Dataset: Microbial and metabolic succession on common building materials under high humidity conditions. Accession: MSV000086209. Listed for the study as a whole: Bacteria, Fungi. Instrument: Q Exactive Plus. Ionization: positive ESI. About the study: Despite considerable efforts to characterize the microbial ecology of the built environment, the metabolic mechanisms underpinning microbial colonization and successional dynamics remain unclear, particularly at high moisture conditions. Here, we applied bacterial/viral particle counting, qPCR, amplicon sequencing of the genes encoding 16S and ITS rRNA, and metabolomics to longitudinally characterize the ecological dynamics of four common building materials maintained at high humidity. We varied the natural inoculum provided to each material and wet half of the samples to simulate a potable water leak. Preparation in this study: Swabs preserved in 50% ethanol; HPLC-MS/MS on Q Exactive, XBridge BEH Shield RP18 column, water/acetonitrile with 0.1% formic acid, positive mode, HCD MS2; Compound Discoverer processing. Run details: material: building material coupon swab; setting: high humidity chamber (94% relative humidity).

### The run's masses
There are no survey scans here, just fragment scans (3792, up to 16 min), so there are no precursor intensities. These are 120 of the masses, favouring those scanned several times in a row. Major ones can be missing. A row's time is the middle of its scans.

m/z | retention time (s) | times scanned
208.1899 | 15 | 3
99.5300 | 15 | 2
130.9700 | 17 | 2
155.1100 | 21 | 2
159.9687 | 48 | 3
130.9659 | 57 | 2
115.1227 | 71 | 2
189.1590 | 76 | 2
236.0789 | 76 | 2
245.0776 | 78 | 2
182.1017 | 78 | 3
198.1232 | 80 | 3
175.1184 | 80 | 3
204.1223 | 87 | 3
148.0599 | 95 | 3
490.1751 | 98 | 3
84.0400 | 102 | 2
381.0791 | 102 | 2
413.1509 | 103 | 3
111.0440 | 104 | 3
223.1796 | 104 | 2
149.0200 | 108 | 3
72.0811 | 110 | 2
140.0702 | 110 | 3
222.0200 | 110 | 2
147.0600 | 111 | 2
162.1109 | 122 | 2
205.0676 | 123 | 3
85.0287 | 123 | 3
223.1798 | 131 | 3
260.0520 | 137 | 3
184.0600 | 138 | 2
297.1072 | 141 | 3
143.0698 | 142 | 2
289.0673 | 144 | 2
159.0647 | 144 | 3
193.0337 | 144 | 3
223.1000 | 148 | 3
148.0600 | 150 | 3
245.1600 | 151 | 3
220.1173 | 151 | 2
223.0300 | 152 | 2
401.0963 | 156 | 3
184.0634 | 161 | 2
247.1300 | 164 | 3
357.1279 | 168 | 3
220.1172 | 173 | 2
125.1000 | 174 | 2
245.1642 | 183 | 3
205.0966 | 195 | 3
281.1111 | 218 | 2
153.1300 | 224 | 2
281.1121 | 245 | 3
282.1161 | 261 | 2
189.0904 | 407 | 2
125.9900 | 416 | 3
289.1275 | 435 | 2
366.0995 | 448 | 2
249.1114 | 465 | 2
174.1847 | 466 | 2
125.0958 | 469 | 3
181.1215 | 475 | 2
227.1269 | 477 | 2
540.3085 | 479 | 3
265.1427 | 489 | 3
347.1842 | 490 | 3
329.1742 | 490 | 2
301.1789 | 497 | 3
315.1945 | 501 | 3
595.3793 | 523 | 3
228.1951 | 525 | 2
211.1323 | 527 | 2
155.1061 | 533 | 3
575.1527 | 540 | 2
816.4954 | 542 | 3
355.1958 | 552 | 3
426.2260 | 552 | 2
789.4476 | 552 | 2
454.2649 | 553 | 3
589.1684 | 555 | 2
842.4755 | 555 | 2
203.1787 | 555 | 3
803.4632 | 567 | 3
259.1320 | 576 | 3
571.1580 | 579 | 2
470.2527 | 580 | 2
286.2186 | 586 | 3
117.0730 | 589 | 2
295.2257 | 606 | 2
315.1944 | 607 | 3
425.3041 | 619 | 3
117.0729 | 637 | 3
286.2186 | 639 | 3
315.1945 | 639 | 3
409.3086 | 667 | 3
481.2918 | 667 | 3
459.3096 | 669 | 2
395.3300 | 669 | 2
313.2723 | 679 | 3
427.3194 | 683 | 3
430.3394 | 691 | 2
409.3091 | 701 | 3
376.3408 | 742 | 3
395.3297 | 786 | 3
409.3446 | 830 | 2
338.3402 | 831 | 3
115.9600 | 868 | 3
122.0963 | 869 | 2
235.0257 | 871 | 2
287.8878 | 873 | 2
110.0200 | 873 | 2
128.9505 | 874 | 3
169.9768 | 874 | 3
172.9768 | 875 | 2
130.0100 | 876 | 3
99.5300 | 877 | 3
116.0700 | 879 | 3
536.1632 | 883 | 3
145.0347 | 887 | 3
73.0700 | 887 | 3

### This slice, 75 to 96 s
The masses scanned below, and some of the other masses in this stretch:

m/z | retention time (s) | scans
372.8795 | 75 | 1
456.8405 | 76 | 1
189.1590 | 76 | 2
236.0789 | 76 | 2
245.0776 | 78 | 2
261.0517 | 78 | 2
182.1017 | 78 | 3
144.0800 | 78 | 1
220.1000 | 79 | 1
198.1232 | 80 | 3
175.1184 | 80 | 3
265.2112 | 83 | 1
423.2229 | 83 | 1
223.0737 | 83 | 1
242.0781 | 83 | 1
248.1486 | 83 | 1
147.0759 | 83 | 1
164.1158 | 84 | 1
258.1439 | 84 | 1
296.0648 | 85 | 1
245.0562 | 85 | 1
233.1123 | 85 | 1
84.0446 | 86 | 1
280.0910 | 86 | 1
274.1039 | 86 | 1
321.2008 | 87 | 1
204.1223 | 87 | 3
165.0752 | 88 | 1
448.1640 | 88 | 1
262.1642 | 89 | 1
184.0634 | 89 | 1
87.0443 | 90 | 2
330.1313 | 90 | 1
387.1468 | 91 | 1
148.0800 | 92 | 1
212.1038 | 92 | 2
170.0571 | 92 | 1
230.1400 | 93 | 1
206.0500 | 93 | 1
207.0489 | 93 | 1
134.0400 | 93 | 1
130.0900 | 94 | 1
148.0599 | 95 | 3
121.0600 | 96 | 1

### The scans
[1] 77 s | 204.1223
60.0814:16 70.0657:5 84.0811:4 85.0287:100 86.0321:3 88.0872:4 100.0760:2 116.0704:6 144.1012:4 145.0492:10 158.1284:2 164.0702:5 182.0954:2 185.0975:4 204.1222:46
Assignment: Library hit: Acetylcarnitine; C9H18NO4; [M]+; C[N+](C)(C)CC(CC(=O)O)OC(C)=O. Shorthand CAR 2:0.
Annotated peaks: 204.1222 precursor | 145.0492 C6H9O4+ (loss of C3H9N) | 144.1012 C7H14NO2+ (loss of C2H4O2) | 85.0287 C4H5O2+ acylcarnitine marker | 60.0814 C3H10N+ protonated trimethylamine

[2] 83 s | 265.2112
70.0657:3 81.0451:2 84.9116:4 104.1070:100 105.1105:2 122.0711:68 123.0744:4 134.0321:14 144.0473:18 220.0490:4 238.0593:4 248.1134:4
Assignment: Small ions: 104.1070 C5H14NO+. Often a marker: 104.1070 (choline); isomers are possible.

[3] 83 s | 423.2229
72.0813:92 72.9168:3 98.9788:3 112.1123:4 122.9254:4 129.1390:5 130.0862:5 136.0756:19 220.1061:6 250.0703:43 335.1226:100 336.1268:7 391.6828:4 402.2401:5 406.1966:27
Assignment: C20H31N4O6+; most likely C20H30N4O6 as [M+H]+. No structure assigned. (p = 0.84).
Annotated peaks: 406.1966 C20H28N3O6+ (loss of NH3) | 335.1226 C16H19N2O6+ (loss of C4H12N2) | 250.0703 C12H12NO5+ (loss of C8H19N3O) | 136.0756 C8H10NO+ | 130.0862 C6H12NO2+ | 129.1390 C7H17N2+ | 112.1123 C7H14N+ | 72.0813 C4H10N+
Chance of each structure for C20H30N4O6 [M+H]+: TMC-52A, NCCCCNCCCNC(=O)C(Cc1ccc(O)cc1)NC(=O)C1OC1C(=O)O: 0.13 | NCCCCN(CCCN)C(=O)C(Cc1ccc(O)cc1)NC(=O)C1OC1C(=O)O: 0.11 | TMC-52B, NCCCNCCCCNC(=O)C(Cc1ccc(O)cc1)NC(=O)C1OC1C(=O)O: 0.08 | none of these: 0.68

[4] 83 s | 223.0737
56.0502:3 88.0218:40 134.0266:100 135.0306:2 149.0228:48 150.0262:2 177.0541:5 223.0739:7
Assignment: Likely Cystathionine, NC(CCSCC(N)C(=O)O)C(=O)O (C7H14N2O4S, [M+H]+). (p = 0.86).
Annotated peaks: 223.0739 precursor | 134.0266 C4H8NO2S+ (loss of C3H7NO2) | 88.0218 C3H6NS+ (loss of C4H9NO4)
Chance of each structure for C7H14N2O4S [M+H]+: Cystathionine, NC(CCSCC(N)C(=O)O)C(=O)O: 0.86 | none of these: 0.14

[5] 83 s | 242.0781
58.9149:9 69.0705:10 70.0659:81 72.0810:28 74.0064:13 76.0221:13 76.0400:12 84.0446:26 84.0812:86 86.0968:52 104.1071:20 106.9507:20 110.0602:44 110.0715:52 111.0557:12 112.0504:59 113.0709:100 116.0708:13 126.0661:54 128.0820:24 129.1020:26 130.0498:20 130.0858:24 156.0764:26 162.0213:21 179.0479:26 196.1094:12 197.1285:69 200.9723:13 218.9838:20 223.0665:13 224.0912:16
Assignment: Ion formula probably C9H17KNO4+. Another ion of the same compound would help confirm this.

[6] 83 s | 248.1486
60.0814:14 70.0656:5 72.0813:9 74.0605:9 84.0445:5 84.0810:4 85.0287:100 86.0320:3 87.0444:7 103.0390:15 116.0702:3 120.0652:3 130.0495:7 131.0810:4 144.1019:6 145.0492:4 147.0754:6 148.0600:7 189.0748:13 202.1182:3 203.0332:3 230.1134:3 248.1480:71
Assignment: Lipid: CAR 4:0;O (C11H21NO5, [M+H]+). The places of the oxygens and of any double bond are not determined.
Annotated peaks: 248.1480 precursor | 189.0748 C8H13O5+ (loss of C3H9N) | 148.0600 C5H10NO4+ (loss of C6H12O) | 144.1019 C7H14NO2+ (loss of C4H8O3) | 130.0495 C5H8NO3+ (loss of C6H14O2) | 103.0390 C4H7O3+ (loss of C7H15NO2) | 87.0444 C4H7O2+ (loss of C7H15NO3) | 85.0287 C4H5O2+ (loss of C7H17NO3) | 84.0810 C5H10N+ (loss of C6H12O5) | 84.0445 C4H6NO+ (loss of C7H16O4) | 74.0605 C3H8NO+ (loss of C8H14O4) | 72.0813 C4H10N+ (loss of C7H12O5) | 70.0656 C4H8N+ (loss of C7H14O5) | 60.0814 C3H10N+ (loss of C8H12O5)

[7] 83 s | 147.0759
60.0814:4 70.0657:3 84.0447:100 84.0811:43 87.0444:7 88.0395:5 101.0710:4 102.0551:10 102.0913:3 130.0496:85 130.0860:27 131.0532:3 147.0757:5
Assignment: Level 2: Glutamine | C5H10N2O3 | [M+H]+ | N=C(O)CCC(N)C(=O)O.
Annotated peaks: 147.0757 precursor | 130.0496 C5H8NO3+ (loss of NH3) | 102.0551 C4H8NO2+ (loss of CH3NO) | 101.0710 C4H9N2O+ (loss of CH2O2) | 84.0447 C4H6NO+ (loss of CH5NO2)

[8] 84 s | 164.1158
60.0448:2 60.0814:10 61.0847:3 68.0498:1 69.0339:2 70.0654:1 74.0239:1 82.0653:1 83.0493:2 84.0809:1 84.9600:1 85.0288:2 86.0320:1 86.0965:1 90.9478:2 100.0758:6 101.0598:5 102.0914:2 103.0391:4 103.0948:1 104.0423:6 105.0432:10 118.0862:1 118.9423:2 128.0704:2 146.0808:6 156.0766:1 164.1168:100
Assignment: Mass differences fit C3H9N to 105.0432. Small ions: 118.0862 C5H12NO2+, 102.0914 C5H12NO+, 86.0965 C5H12N+, 84.0809 C5H10N+, 82.0653 C5H8N+, 70.0654 C4H8N+, 68.0498 C4H6N+, 60.0814 C3H10N+.

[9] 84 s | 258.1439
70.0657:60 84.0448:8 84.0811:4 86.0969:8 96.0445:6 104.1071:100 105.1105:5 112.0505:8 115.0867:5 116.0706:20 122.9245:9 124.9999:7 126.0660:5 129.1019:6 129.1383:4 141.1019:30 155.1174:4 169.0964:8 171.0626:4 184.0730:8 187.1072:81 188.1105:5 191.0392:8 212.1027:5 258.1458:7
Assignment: C11H20N3O4+; most likely C11H19N3O4 as [M+H]+. No structure assigned. (p = 0.94).
Annotated peaks: 258.1458 precursor | 212.1027 C9H14N3O3+ (loss of C2H6O) | 187.1072 C8H15N2O3+ (loss of C3H5NO) | 169.0964 C8H13N2O2+ (loss of C3H7NO2) | 141.1019 C7H13N2O+ (loss of C4H7NO3) | 129.1019 C6H13N2O+ (loss of C5H7NO3) | 126.0660 C5H8N3O+ (loss of C6H12O3) | 116.0706 C5H10NO2+ (loss of C6H10N2O2) | 115.0867 C5H11N2O+ (loss of C6H9NO3) | 112.0505 C4H6N3O+ (loss of C7H14O3) | 104.1071 C5H14NO+ (loss of C6H6N2O3) | 96.0445 C5H6NO+ (loss of C6H14N2O3) | 86.0969 C5H12N+ (loss of C6H8N2O4) | 84.0448 C4H6NO+ (loss of C7H14N2O3) | 70.0657 C4H8N+ (loss of C7H12N2O4)
Chance of each structure for C11H19N3O4 [M+H]+: Ala-Pro-Ala, CC(N)C(=O)N1CCCC1C(=O)NC(C)C(=O)O: 0.05 | Ala-Ala-Pro, CC(N)C(=O)NC(C)C(=O)N1CCCC1C(=O)O: 0.05 | none of these: 0.90

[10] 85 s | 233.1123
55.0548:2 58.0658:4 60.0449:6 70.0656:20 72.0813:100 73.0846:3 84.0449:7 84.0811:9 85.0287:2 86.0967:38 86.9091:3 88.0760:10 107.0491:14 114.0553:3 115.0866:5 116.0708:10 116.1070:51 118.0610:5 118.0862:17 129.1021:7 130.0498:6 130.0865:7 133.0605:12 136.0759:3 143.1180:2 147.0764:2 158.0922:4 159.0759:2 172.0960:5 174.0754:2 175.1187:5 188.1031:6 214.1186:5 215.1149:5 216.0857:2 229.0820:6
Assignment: Ion formula probably C9H17N2O5+. Another ion of the same compound would help confirm this. (p = 0.56).
Annotated peaks: 172.0960 C8H14NO3+ (loss of CH3NO2) | 133.0605 C4H9N2O3+ (loss of C5H8O2) | 130.0865 C6H12NO2+ (loss of C3H5NO3) | 130.0498 C5H8NO3+ (loss of C4H9NO2) | 129.1021 C6H13N2O+ (loss of C3H4O4) | 118.0862 C5H12NO2+ (loss of C4H5NO3) | 116.1070 C6H14NO+ (loss of C3H3NO4) | 116.0708 C5H10NO2+ (loss of C4H7NO3) | 115.0866 C5H11N2O+ (loss of C4H6O4) | 107.0491 C7H7O+ | 88.0760 C4H10NO+ (loss of C5H7NO4) | 86.0967 C5H12N+ (loss of C4H5NO5) | 84.0811 C5H10N+ (loss of C4H7NO5) | 84.0449 C4H6NO+ (loss of C5H11NO4) | 72.0813 C4H10N+ (loss of C5H7NO5) | 70.0656 C4H8N+ (loss of C5H9NO5) | 60.0449 C2H6NO+ (loss of C7H11NO4) | 58.0658 C3H8N+ (loss of C6H9NO5)

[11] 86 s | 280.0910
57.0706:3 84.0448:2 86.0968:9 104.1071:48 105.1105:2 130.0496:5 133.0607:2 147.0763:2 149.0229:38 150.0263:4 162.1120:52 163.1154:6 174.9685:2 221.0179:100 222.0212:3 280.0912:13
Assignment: Glycero-3-phosphocholine, C[N+](C)(C)CCOP(=O)([O-])OCC(O)CO; C8H20NO6P, [M+Na]+. No standard was run. (p = 0.91).
Annotated peaks: 280.0912 precursor | 221.0179 C5H11NaO6P+ (loss of C3H9N) | 162.1120 C7H16NO3+ (loss of CH4NaO3P) | 130.0496 C5H8NO3+ | 104.1071 C5H14NO+ choline | 86.0968 C5H12N+ (loss of C3H8NaO6P)
Chance of each structure for C8H20NO6P [M+Na]+: Glycero-3-phosphocholine, C[N+](C)(C)CCOP(=O)([O-])OCC(O)CO: 0.91 | none of these: 0.09

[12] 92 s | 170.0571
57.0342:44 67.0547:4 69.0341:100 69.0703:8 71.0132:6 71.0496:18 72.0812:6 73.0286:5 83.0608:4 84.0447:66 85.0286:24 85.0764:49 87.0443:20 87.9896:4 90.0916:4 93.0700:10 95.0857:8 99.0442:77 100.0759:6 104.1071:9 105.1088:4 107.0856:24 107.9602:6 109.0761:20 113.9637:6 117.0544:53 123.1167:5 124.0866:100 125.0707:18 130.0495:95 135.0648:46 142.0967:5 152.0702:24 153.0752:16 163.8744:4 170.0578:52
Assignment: Ion formula C6H13KNO2+; adduct and structure open. Another ion of the same compound would help confirm this.

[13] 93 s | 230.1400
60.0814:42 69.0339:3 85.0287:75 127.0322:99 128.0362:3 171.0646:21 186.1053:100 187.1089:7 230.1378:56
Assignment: Small ions: 85.0287 C4H5O2+, 60.0814 C3H10N+. Often a marker: 85.0287 (the acylcarnitine marker); isomers are possible.

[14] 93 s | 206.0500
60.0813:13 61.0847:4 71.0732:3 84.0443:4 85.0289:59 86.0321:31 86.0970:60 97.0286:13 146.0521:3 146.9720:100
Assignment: Small ions: 97.0286 C5H5O2+, 86.0970 C5H12N+, 85.0289 C4H5O2+, 60.0813 C3H10N+. Often a marker: 86.0970 (leucine or isoleucine immonium), 85.0289 (the acylcarnitine marker); isomers are possible.

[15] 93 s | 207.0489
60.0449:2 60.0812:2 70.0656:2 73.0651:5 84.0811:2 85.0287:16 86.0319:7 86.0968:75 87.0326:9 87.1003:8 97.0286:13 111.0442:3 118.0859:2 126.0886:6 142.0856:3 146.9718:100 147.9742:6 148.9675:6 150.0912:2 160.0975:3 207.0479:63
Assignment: Likely choline sulfate, C[N+](C)(C)CCOS(=O)(=O)[O-] (C5H13NO4S, [M+Na]+). The selected precursor is its M+1 isotope peak. (p = 0.74)

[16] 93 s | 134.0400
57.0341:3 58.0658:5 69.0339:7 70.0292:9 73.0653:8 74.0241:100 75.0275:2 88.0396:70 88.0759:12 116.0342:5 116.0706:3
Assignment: Small ions: 73.0653 C4H9O+, 70.0292 C3H4NO+, 58.0658 C3H8N+.

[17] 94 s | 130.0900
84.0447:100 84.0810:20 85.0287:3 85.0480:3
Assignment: No annotation.

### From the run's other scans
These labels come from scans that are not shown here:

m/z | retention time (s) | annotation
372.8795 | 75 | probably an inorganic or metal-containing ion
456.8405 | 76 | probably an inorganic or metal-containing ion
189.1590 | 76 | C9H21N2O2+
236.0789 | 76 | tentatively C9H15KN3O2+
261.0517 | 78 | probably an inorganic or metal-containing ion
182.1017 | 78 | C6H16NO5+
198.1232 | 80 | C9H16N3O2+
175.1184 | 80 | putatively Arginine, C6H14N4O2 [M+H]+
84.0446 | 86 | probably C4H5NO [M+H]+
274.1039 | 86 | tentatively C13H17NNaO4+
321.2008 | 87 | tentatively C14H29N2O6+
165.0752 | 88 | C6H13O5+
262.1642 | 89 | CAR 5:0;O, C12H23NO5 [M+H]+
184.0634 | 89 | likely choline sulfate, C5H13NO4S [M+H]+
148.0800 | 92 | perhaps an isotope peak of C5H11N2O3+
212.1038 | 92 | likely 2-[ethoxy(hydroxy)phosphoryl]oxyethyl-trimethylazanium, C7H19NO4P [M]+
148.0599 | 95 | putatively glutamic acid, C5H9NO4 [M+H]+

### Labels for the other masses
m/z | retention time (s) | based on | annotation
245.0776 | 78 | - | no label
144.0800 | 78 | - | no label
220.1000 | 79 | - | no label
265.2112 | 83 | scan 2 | no label
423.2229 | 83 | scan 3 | probably C20H30N4O6 [M+H]+
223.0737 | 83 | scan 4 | likely Cystathionine, C7H14N2O4S [M+H]+
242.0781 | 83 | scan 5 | tentatively C9H17KNO4+
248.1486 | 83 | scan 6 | CAR 4:0;O, C11H21NO5 [M+H]+
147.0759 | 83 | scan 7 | putatively Glutamine, C5H10N2O3 [M+H]+
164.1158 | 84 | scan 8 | no label
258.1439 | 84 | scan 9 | probably C11H19N3O4 [M+H]+
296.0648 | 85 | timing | probably [M+K]+ of the molecule that gives 280.0910 (Glycero-3-phosphocholine)
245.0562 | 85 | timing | probably [M+Na]+ of the molecule that gives 223.0737 (likely Cystathionine)
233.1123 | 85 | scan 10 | tentatively C9H17N2O5+
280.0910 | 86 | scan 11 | Glycero-3-phosphocholine, C8H20NO6P [M+Na]+
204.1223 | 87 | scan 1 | putatively Acetylcarnitine, C9H18NO4 [M]+
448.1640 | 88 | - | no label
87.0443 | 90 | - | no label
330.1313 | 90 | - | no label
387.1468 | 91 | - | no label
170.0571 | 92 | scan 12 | probably C6H13KNO2+
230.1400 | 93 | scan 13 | no label
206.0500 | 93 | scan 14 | no label
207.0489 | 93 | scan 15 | perhaps an isotope peak of C5H13NNaO4S+
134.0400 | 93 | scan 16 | no label
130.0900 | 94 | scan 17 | no label
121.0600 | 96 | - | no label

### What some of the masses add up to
- At 83 s, 2 masses probably come from one molecule, likely Cystathionine (C7H14N2O4S): 223.0737 [M+H]+ and 245.0562 [M+Na]+.
- At 86 s, 2 masses probably come from one molecule, Glycero-3-phosphocholine (C8H20NO6P): 280.0910 [M+Na]+ and 296.0648 [M+K]+.